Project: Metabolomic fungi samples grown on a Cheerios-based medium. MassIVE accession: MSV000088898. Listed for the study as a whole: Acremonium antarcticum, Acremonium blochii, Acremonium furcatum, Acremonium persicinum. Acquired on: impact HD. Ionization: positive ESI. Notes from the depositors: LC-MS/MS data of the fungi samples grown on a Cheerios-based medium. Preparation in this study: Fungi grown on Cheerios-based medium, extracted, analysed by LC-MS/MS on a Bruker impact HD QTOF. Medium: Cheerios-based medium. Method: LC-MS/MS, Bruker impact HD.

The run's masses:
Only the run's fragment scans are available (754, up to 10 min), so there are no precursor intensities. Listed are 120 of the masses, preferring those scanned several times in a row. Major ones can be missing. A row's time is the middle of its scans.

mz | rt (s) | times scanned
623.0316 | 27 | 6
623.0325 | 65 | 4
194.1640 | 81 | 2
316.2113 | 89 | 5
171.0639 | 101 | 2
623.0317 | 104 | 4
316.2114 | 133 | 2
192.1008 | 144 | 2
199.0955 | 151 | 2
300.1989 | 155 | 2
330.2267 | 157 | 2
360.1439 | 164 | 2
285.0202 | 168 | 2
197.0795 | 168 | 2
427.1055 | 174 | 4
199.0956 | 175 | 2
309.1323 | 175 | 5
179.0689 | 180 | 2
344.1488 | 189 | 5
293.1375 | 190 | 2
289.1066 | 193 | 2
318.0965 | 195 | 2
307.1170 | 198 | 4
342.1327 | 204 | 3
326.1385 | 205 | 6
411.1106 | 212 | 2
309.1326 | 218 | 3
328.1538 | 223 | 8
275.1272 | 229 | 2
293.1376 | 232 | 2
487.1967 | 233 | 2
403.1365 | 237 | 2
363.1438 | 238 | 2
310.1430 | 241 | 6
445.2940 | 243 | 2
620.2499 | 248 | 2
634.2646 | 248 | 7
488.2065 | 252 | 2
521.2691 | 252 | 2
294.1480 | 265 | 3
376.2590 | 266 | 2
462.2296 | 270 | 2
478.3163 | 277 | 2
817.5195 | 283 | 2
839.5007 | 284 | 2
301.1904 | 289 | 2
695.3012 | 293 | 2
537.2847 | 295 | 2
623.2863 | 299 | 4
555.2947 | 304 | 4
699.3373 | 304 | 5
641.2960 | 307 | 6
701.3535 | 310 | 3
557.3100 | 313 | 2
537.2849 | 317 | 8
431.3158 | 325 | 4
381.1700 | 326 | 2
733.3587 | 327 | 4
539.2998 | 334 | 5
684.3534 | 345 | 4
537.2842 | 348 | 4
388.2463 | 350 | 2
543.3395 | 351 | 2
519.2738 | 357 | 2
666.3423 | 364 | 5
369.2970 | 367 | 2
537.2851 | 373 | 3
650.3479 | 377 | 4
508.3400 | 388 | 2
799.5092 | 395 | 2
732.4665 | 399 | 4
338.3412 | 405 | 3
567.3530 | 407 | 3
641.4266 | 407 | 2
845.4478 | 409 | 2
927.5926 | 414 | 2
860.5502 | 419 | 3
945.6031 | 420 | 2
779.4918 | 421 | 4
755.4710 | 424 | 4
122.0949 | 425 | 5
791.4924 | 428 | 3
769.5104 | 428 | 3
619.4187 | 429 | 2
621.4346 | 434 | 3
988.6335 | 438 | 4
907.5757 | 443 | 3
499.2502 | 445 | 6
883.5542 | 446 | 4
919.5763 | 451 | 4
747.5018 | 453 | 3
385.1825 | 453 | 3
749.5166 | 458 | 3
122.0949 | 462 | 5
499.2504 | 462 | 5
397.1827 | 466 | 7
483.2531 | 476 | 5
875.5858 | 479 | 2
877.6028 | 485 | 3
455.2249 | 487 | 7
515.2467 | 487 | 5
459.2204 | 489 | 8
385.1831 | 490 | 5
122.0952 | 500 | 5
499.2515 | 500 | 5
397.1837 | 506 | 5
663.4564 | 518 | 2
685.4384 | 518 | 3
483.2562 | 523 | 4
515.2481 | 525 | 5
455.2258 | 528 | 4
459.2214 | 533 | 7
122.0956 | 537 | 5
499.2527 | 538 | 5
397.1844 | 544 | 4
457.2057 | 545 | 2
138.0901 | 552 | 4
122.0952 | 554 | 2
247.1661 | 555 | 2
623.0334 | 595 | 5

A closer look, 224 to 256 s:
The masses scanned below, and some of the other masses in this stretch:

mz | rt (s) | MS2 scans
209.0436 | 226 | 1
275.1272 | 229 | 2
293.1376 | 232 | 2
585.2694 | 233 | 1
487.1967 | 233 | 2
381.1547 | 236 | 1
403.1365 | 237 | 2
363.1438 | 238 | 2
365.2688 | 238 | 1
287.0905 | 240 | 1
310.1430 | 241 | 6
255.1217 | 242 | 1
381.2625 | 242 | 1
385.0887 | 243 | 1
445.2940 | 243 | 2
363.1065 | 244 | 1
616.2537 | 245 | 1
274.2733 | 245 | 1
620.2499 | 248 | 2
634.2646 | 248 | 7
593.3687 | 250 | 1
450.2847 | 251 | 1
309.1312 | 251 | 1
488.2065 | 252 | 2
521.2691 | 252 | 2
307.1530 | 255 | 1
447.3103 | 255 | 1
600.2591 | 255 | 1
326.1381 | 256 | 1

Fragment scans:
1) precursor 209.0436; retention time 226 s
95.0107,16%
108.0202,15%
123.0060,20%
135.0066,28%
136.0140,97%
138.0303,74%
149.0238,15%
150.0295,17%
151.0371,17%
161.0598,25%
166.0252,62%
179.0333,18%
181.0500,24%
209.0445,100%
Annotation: Ranked ion formulas (unconfirmed): C10H9O5+, score 0.90. If C10H9O5+: fragments: 179.0333 C9H7O4+, 151.0371 C8H7O3+.

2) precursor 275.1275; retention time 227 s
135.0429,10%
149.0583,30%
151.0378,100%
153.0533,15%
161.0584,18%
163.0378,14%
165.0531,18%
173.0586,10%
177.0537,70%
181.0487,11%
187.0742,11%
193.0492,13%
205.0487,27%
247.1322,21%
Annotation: Composition C16H19O4+; not identified further. (p = 1.00).
Assigned peaks:
- 135.0429 C8H7O2+ (C8H12O2 lost)
- 149.0583 C9H9O2+ (C7H10O2 lost)
- 151.0378 C8H7O3+ (C8H12O lost)
- 153.0533 C8H9O3+ (C8H10O lost)
- 161.0584 C10H9O2+ (C6H10O2 lost)
- 163.0378 C9H7O3+ (C7H12O lost)
- 165.0531 C9H9O3+ (C7H10O lost)
- 173.0586 C11H9O2+ (C5H10O2 lost)
- 177.0537 C10H9O3+ (C6H10O lost)
- 181.0487 C9H9O4+ (C7H10 lost)
- 187.0742 C12H11O2+ (C4H8O2 lost)
- 205.0487 C11H9O4+ (C5H10 lost)
- 247.1322 C15H19O3+ (CO lost)

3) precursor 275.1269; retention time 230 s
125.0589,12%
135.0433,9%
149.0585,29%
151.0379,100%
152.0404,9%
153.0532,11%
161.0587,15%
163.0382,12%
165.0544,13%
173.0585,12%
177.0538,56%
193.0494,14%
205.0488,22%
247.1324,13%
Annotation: Composition C16H19O4+; not identified further. (p = 1.00).
Assigned peaks:
- 125.0589 C7H9O2+ (C9H10O2 lost)
- 135.0433 C8H7O2+ (C8H12O2 lost)
- 149.0585 C9H9O2+ (C7H10O2 lost)
- 151.0379 C8H7O3+ (C8H12O lost)
- 153.0532 C8H9O3+ (C8H10O lost)
- 161.0587 C10H9O2+ (C6H10O2 lost)
- 163.0382 C9H7O3+ (C7H12O lost)
- 173.0585 C11H9O2+ (C5H10O2 lost)
- 177.0538 C10H9O3+ (C6H10O lost)
- 205.0488 C11H9O4+ (C5H10 lost)

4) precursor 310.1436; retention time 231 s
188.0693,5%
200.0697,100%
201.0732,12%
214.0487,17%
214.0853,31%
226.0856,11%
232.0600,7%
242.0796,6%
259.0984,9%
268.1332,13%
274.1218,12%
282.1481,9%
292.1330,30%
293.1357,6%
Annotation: C19H20NO3+; most likely C19H19NO3 as [M+H]+. No structure assigned. (p = 0.99). Class: Pyridines and derivatives.
Assigned peaks:
- 188.0693 C11H10NO2+ (C8H10O lost)
- 200.0697 C12H10NO2+ (C7H10O lost)
- 214.0487 C12H8NO3+ (C7H12 lost)
- 214.0853 C13H12NO2+ (C6H8O lost)
- 226.0856 C14H12NO2+ (C5H8O lost)
- 242.0796 C14H12NO3+ (C5H8 lost)
- 274.1218 C19H16NO+ (2 H2O lost)
- 282.1481 C18H20NO2+ (CO lost)

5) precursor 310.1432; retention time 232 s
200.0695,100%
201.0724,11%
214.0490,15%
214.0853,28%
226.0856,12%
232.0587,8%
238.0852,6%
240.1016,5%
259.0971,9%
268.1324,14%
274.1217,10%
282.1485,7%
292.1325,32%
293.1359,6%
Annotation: C19H20NO3+; most likely C19H19NO3 as [M+H]+. No structure assigned. (p = 0.99). Class: Pyridines and derivatives.
Assigned peaks:
- 200.0695 C12H10NO2+ (C7H10O lost)
- 214.0490 C12H8NO3+ (C7H12 lost)
- 214.0853 C13H12NO2+ (C6H8O lost)
- 226.0856 C14H12NO2+ (C5H8O lost)
- 238.0852 C15H12NO2+ (C4H8O lost)
- 268.1324 C17H18NO2+ (C2H2O lost)
- 274.1217 C19H16NO+ (2 H2O lost)
- 292.1325 C19H18NO2+ (H2O lost)

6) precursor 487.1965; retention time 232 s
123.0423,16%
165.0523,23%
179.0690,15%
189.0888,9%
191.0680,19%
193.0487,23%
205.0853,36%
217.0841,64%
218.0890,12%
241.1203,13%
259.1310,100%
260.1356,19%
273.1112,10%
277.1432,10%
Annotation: Ranked ion formulas (unconfirmed): C27H27N4O5+, score 0.08.

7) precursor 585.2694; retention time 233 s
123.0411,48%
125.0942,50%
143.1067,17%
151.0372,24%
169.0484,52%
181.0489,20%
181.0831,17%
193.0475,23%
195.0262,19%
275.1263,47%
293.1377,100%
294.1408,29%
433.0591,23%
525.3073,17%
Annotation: Composition C32H41O10+; not identified further. (p = 0.98).
Assigned peaks:
- 125.0942 C8H13O+
- 151.0372 C8H7O3+
- 169.0484 C8H9O4+
- 181.0489 C9H9O4+
- 193.0475 C10H9O4+
- 195.0262 C9H7O5+
- 275.1263 C16H19O4+

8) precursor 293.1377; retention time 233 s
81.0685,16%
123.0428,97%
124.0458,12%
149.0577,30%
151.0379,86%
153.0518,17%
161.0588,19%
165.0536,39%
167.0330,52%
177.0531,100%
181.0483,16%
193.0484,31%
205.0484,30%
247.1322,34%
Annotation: curvularin, C16H20O5, [M+H]+, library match (level 2). SMILES CC1CCCCCC(=O)c2c(O)cc(O)cc2CC(=O)O1. Belongs to Phenylpropanoids and polyketides / Macrolides and analogues.
Assigned peaks:
- 81.0685 C6H9+
- 149.0577 C9H9O2+ (C7H12O3 lost)
- 151.0379 C8H7O3+ (C8H14O2 lost)
- 161.0588 C10H9O2+ (C6H12O3 lost)
- 165.0536 C9H9O3+ (C7H12O2 lost)
- 167.0330 C8H7O4+ (C8H14O lost)
- 177.0531 C10H9O3+ (C6H12O2 lost)
- 181.0483 C9H9O4+ (C7H12O lost)
- 193.0484 C10H9O4+ (C6H12O lost)
- 205.0484 C11H9O4+ (C5H12O lost)
- 247.1322 C15H19O3+ (CH2O2 lost)

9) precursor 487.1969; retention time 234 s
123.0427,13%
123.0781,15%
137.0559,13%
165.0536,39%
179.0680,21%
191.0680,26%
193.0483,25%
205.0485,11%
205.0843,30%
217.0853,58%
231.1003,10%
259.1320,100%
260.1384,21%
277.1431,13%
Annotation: Ranked ion formulas (unconfirmed): C27H27N4O5+, score 0.09.

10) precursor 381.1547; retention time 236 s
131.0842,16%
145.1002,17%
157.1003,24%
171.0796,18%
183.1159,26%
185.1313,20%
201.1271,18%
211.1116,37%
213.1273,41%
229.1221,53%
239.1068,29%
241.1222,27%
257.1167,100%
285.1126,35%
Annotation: Composition C19H25O8+; not identified further. Another ion of the same compound would help confirm this.

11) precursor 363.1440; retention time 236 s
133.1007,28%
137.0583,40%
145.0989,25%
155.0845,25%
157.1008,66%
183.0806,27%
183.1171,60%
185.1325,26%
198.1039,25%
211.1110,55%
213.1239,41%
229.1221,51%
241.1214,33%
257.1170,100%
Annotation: Composition C19H23O7+; not identified further. This scan alone may not settle the call.

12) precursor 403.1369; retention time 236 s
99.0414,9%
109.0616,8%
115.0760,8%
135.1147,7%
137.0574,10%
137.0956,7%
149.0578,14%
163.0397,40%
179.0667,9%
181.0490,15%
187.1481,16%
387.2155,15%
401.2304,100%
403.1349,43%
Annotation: Tentative composition C19H24NaO8+. This scan alone may not settle the call.

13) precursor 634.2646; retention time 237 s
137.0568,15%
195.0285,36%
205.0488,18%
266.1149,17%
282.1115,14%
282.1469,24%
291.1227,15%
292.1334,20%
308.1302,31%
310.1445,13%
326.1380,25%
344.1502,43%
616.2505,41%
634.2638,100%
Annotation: Neutral losses: H2O to 616.2505. Ranked ion formulas (unconfirmed): C30H45NNaO10S+, score 0.17.

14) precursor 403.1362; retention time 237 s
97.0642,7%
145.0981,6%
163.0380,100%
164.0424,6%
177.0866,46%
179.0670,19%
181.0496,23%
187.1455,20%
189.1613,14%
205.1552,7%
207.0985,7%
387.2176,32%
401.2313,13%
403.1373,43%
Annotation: Tentative composition C19H24NaO8+. (p = 0.59).
Assigned peaks:
- 97.0642 C6H9O+
- 163.0380 C9H7O3+
- 177.0866 C9H14NaO2+
- 179.0670 C8H12NaO3+
- 189.1613 C14H21+
- 207.0985 C10H16NaO3+ (C9H8O5 lost)
- 403.1373 C19H24NaO8+ precursor

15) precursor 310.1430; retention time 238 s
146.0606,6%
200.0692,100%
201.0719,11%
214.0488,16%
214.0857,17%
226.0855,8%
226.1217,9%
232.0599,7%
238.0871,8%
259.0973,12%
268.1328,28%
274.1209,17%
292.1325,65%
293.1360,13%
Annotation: C19H20NO3+; most likely C19H19NO3 as [M+H]+. No structure assigned. (p = 0.93). Class: Pyridines and derivatives.
Assigned peaks:
- 200.0692 C12H10NO2+ (C7H10O lost)
- 214.0488 C12H8NO3+ (C7H12 lost)
- 214.0857 C13H12NO2+ (C6H8O lost)
- 226.0855 C14H12NO2+ (C5H8O lost)
- 226.1217 C15H16NO+ (C4H4O2 lost)
- 259.0973 C18H13NO+•
- 274.1209 C19H16NO+ (2 H2O lost)

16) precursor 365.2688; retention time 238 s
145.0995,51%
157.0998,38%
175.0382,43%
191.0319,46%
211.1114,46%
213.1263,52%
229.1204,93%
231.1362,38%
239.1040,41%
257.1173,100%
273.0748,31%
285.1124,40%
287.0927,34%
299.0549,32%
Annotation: Tentative composition C22H37O4+. Much of the strong signal is not assigned to this ion.

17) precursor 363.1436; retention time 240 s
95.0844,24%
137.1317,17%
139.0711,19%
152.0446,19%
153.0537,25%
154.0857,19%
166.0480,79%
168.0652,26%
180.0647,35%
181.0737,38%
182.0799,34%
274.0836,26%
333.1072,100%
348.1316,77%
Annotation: Composition C19H23O7+; not identified further. This scan alone may not settle the call.

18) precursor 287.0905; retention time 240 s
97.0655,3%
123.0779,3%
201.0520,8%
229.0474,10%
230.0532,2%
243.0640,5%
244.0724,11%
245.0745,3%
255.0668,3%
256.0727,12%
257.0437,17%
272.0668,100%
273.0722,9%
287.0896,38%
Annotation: Composition C16H15O5+; not identified further. (p = 1.00).
Assigned peaks:
- 201.0520 C12H9O3+ (C4H6O2 lost)
- 229.0474 C13H9O4+ (C3H6O lost)
- 243.0640 C14H11O4+ (C2H4O lost)
- 244.0724 C14H12O4+•
- 257.0437 C14H9O5+ (C2H6 lost)
- 272.0668 C15H12O5+•
- 287.0896 C16H15O5+ precursor

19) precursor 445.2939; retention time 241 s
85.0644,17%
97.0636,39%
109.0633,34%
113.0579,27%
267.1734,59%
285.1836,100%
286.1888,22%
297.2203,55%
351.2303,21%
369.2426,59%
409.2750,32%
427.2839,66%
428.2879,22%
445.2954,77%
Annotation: Fragments with one fitting formula: 85.0644 C5H9O+.

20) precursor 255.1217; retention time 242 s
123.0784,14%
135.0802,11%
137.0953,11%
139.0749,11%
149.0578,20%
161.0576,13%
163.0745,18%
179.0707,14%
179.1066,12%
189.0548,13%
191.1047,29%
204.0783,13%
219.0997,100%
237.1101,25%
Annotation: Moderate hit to Phomalone, C(CO)c1c(O)cc(OC)c(C(=O)CCC)c1O; C13H18O5 as [M+H]+. The formula is firmer than the structure. Belongs to Organic oxygen compounds > Organooxygen compounds.
Assigned peaks:
- 135.0802 C9H11O+ (C4H8O4 lost)
- 149.0578 C9H9O2+ (C4H10O3 lost)
- 161.0576 C10H9O2+
- 163.0745 C10H11O2+ (C3H8O3 lost)
- 191.1047 C12H15O2+ (CH2O2 + H2O lost)
- 219.0997 C13H15O3+ (2 H2O lost)
- 237.1101 C13H17O4+ (H2O lost)

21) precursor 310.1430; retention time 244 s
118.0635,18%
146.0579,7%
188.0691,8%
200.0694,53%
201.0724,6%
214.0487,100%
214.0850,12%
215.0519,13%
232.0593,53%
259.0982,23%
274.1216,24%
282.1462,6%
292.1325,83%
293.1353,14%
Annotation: C19H20NO3+; most likely C19H19NO3 as [M+H]+. No structure assigned. (p = 0.98). Class: Pyridines and derivatives.
Assigned peaks:
- 118.0635 C8H8N+ (C11H12O3 lost)
- 188.0691 C11H10NO2+ (C8H10O lost)
- 200.0694 C12H10NO2+ (C7H10O lost)
- 214.0487 C12H8NO3+ (C7H12 lost)
- 214.0850 C13H12NO2+ (C6H8O lost)
- 259.0982 C18H13NO+•
- 274.1216 C19H16NO+ (2 H2O lost)
- 282.1462 C18H20NO2+ (CO lost)
- 292.1325 C19H18NO2+ (H2O lost)

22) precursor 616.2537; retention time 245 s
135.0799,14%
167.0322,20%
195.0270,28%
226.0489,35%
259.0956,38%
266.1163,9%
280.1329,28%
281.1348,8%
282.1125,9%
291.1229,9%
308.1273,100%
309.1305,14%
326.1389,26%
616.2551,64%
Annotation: Fragments with one fitting formula: 135.0799 C9H11O+. Ranked ion formulas (unconfirmed): C30H43NNaO9S+, score 0.15.

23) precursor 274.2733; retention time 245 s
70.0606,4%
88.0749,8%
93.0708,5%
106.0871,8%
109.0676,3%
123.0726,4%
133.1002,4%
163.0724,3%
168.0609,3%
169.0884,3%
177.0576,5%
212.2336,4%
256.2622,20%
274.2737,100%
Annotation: Neutral losses: H2O to 256.2622. Fragments with one fitting formula: 88.0749 C4H10NO+.

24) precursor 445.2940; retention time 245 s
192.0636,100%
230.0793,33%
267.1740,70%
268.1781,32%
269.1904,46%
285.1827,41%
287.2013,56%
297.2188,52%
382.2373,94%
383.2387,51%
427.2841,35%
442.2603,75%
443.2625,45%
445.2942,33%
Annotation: Composition C27H41O5+; not identified further.

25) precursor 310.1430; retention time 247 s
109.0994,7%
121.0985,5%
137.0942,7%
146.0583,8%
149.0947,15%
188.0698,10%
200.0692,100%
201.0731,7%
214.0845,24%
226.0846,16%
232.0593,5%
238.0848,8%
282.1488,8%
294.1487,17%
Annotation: C19H20NO3+; most likely C19H19NO3 as [M+H]+. No structure assigned. (p = 0.72).
Assigned peaks:
- 109.0994 C8H13+
- 137.0942 C9H13O+ (C10H7NO2 lost)
- 146.0583 C9H8NO+ (C10H12O2 lost)
- 149.0947 C10H13O+ (C9H7NO2 lost)
- 188.0698 C11H10NO2+ (C8H10O lost)
- 200.0692 C12H10NO2+ (C7H10O lost)
- 214.0845 C13H12NO2+ (C6H8O lost)
- 226.0846 C14H12NO2+ (C5H8O lost)
- 238.0848 C15H12NO2+ (C4H8O lost)

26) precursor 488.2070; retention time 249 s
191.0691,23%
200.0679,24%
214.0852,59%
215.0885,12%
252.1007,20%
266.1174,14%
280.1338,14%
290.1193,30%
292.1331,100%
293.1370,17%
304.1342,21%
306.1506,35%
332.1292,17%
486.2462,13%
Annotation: Not annotated.

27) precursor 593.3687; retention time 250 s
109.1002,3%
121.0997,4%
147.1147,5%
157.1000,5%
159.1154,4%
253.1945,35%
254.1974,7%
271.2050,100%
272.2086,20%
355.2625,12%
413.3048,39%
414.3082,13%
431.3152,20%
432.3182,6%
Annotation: [M+H]+ of C33H52O9; a weak lead is CC1C2C(CC3C4CC=C5CC(O)CCC5(C)C4CCC32C)OC12CCC(C)(COC1OC(CO)C(O)C(O)C1O)O2 or something close to it. (p = 0.50). Class: Steroids and steroid derivatives.
Assigned peaks:
- 121.0997 C9H13+
- 147.1147 C11H15+
- 157.1000 C12H13+
- 159.1154 C12H15+
- 253.1945 C19H25+
- 271.2050 C19H27O+

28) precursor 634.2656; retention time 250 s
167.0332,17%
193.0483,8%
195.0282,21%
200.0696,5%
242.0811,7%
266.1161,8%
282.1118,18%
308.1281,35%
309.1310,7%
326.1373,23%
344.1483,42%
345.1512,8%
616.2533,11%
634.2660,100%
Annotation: Neutral losses: H2O to 616.2533. Ranked ion formulas (unconfirmed): C23H44N3O17+, score 0.13.

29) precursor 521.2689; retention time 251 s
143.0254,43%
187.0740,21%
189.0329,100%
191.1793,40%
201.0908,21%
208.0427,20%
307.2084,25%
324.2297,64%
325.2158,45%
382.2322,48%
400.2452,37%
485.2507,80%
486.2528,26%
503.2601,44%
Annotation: No annotation.

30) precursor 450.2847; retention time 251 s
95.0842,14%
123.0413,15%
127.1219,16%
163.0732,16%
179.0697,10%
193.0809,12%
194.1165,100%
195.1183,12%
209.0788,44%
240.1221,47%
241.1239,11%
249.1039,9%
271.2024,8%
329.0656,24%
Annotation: Tentative composition C25H40NO6+. (p = 0.88).
Possible structures (probability):
- 0.10 hydrocortisone butyrate, CCCC(=O)OC1(C(=O)CO)CCC2C3CCC4=CC(=O)CCC4(C)C3C(O)CC21C as [M+NH4]+
- 0.05 CC(O)CC1CCC(C)CCCCC(=O)N(C)C(Cc2ccc(OCCO)cc2)C(=O)O1 as [M+H]+
- 0.85 other
Assigned peaks:
- 95.0842 C7H11+
- 163.0732 C10H11O2+
- 179.0697 C10H11O3+
- 194.1165 C11H16NO2+
- 209.0788 C11H13O4+
- 240.1221 C12H18NO4+
- 271.2024 C19H27O+ (C6H13NO5 lost)

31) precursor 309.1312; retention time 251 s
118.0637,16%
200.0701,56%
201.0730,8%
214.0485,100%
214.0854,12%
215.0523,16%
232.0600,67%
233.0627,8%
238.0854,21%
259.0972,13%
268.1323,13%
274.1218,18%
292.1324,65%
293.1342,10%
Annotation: Fragments with one fitting formula: 118.0637 C8H8N+.

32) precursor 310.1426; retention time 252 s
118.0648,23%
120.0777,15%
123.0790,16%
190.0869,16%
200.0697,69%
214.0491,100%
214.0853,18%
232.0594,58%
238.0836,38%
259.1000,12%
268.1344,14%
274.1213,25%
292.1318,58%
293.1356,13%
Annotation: Composition C19H20NO3+; not identified further. (p = 1.00). Class: Pyridines and derivatives.
Assigned peaks:
- 118.0648 C8H8N+ (C11H12O3 lost)
- 123.0790 C8H11O+ (C11H9NO2 lost)
- 200.0697 C12H10NO2+ (C7H10O lost)
- 214.0491 C12H8NO3+ (C7H12 lost)
- 214.0853 C13H12NO2+ (C6H8O lost)
- 238.0836 C15H12NO2+ (C4H8O lost)
- 274.1213 C19H16NO+ (2 H2O lost)
- 292.1318 C19H18NO2+ (H2O lost)

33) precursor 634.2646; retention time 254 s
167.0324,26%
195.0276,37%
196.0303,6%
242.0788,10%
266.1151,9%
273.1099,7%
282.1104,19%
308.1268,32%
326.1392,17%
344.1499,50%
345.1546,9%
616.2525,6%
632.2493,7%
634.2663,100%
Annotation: Neutral losses: H2O to 616.2525. Ranked ion formulas (unconfirmed): C30H45NNaO10S+, score 0.10.

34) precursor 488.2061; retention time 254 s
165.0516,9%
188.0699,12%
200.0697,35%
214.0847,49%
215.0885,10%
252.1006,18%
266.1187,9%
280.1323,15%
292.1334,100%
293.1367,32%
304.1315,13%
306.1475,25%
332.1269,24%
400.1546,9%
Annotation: Ranked ion formulas (unconfirmed): C24H35NNaO6S+, score 0.17.

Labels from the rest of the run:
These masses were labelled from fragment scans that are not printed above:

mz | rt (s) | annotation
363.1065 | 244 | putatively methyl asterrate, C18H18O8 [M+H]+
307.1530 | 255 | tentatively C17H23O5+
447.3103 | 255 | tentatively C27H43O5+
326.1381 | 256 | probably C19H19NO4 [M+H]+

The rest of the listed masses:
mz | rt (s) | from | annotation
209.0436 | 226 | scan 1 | unlabelled
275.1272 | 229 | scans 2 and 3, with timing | probably [M+H-H2O]+ of the molecule that gives 293.1376 (putatively curvularin)
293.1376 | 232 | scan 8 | putatively curvularin, C16H20O5 [M+H]+
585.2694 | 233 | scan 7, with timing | probably [2M+H]+ of the molecule that gives 293.1376 (putatively curvularin)
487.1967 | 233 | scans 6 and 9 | unlabelled
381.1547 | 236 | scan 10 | probably C19H25O8+
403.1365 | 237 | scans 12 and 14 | tentatively C19H24NaO8+
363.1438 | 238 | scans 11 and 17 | probably C19H23O7+
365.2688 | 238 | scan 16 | tentatively C22H37O4+ (the spectrum may be mixed)
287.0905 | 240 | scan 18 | C16H15O5+
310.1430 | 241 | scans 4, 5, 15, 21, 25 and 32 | probably C19H19NO3 [M+H]+
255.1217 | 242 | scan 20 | tentatively Phomalone or an isomer, C13H18O5 [M+H]+
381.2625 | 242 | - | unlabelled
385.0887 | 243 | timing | probably [M+Na]+ of the molecule that gives 363.1065 (putatively methyl asterrate)
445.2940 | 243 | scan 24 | probably C27H41O5+
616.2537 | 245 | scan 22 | unlabelled
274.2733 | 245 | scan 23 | unlabelled
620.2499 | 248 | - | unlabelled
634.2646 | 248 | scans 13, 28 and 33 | unlabelled
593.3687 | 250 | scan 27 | tentatively CC1C2C(CC3C4CC=C5CC(O)CCC5(C)C4CCC32C)OC12CCC(C)(COC1OC(CO)C(O)C(O)C1O)O2 or an isomer, C33H52O9 [M+H]+
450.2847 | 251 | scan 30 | tentatively C25H40NO6+
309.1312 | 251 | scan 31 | unlabelled
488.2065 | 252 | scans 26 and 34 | unlabelled
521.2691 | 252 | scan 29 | unlabelled
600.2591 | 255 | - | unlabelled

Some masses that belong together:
- At 232 s, 3 masses probably come from one molecule, putatively curvularin (C16H20O5): 293.1376 [M+H]+, 275.1272 [M+H-H2O]+ and 585.2694 [2M+H]+.
- At 244 s, 2 masses probably come from one molecule, putatively methyl asterrate (C18H18O8): 363.1065 [M+H]+ and 385.0887 [M+Na]+.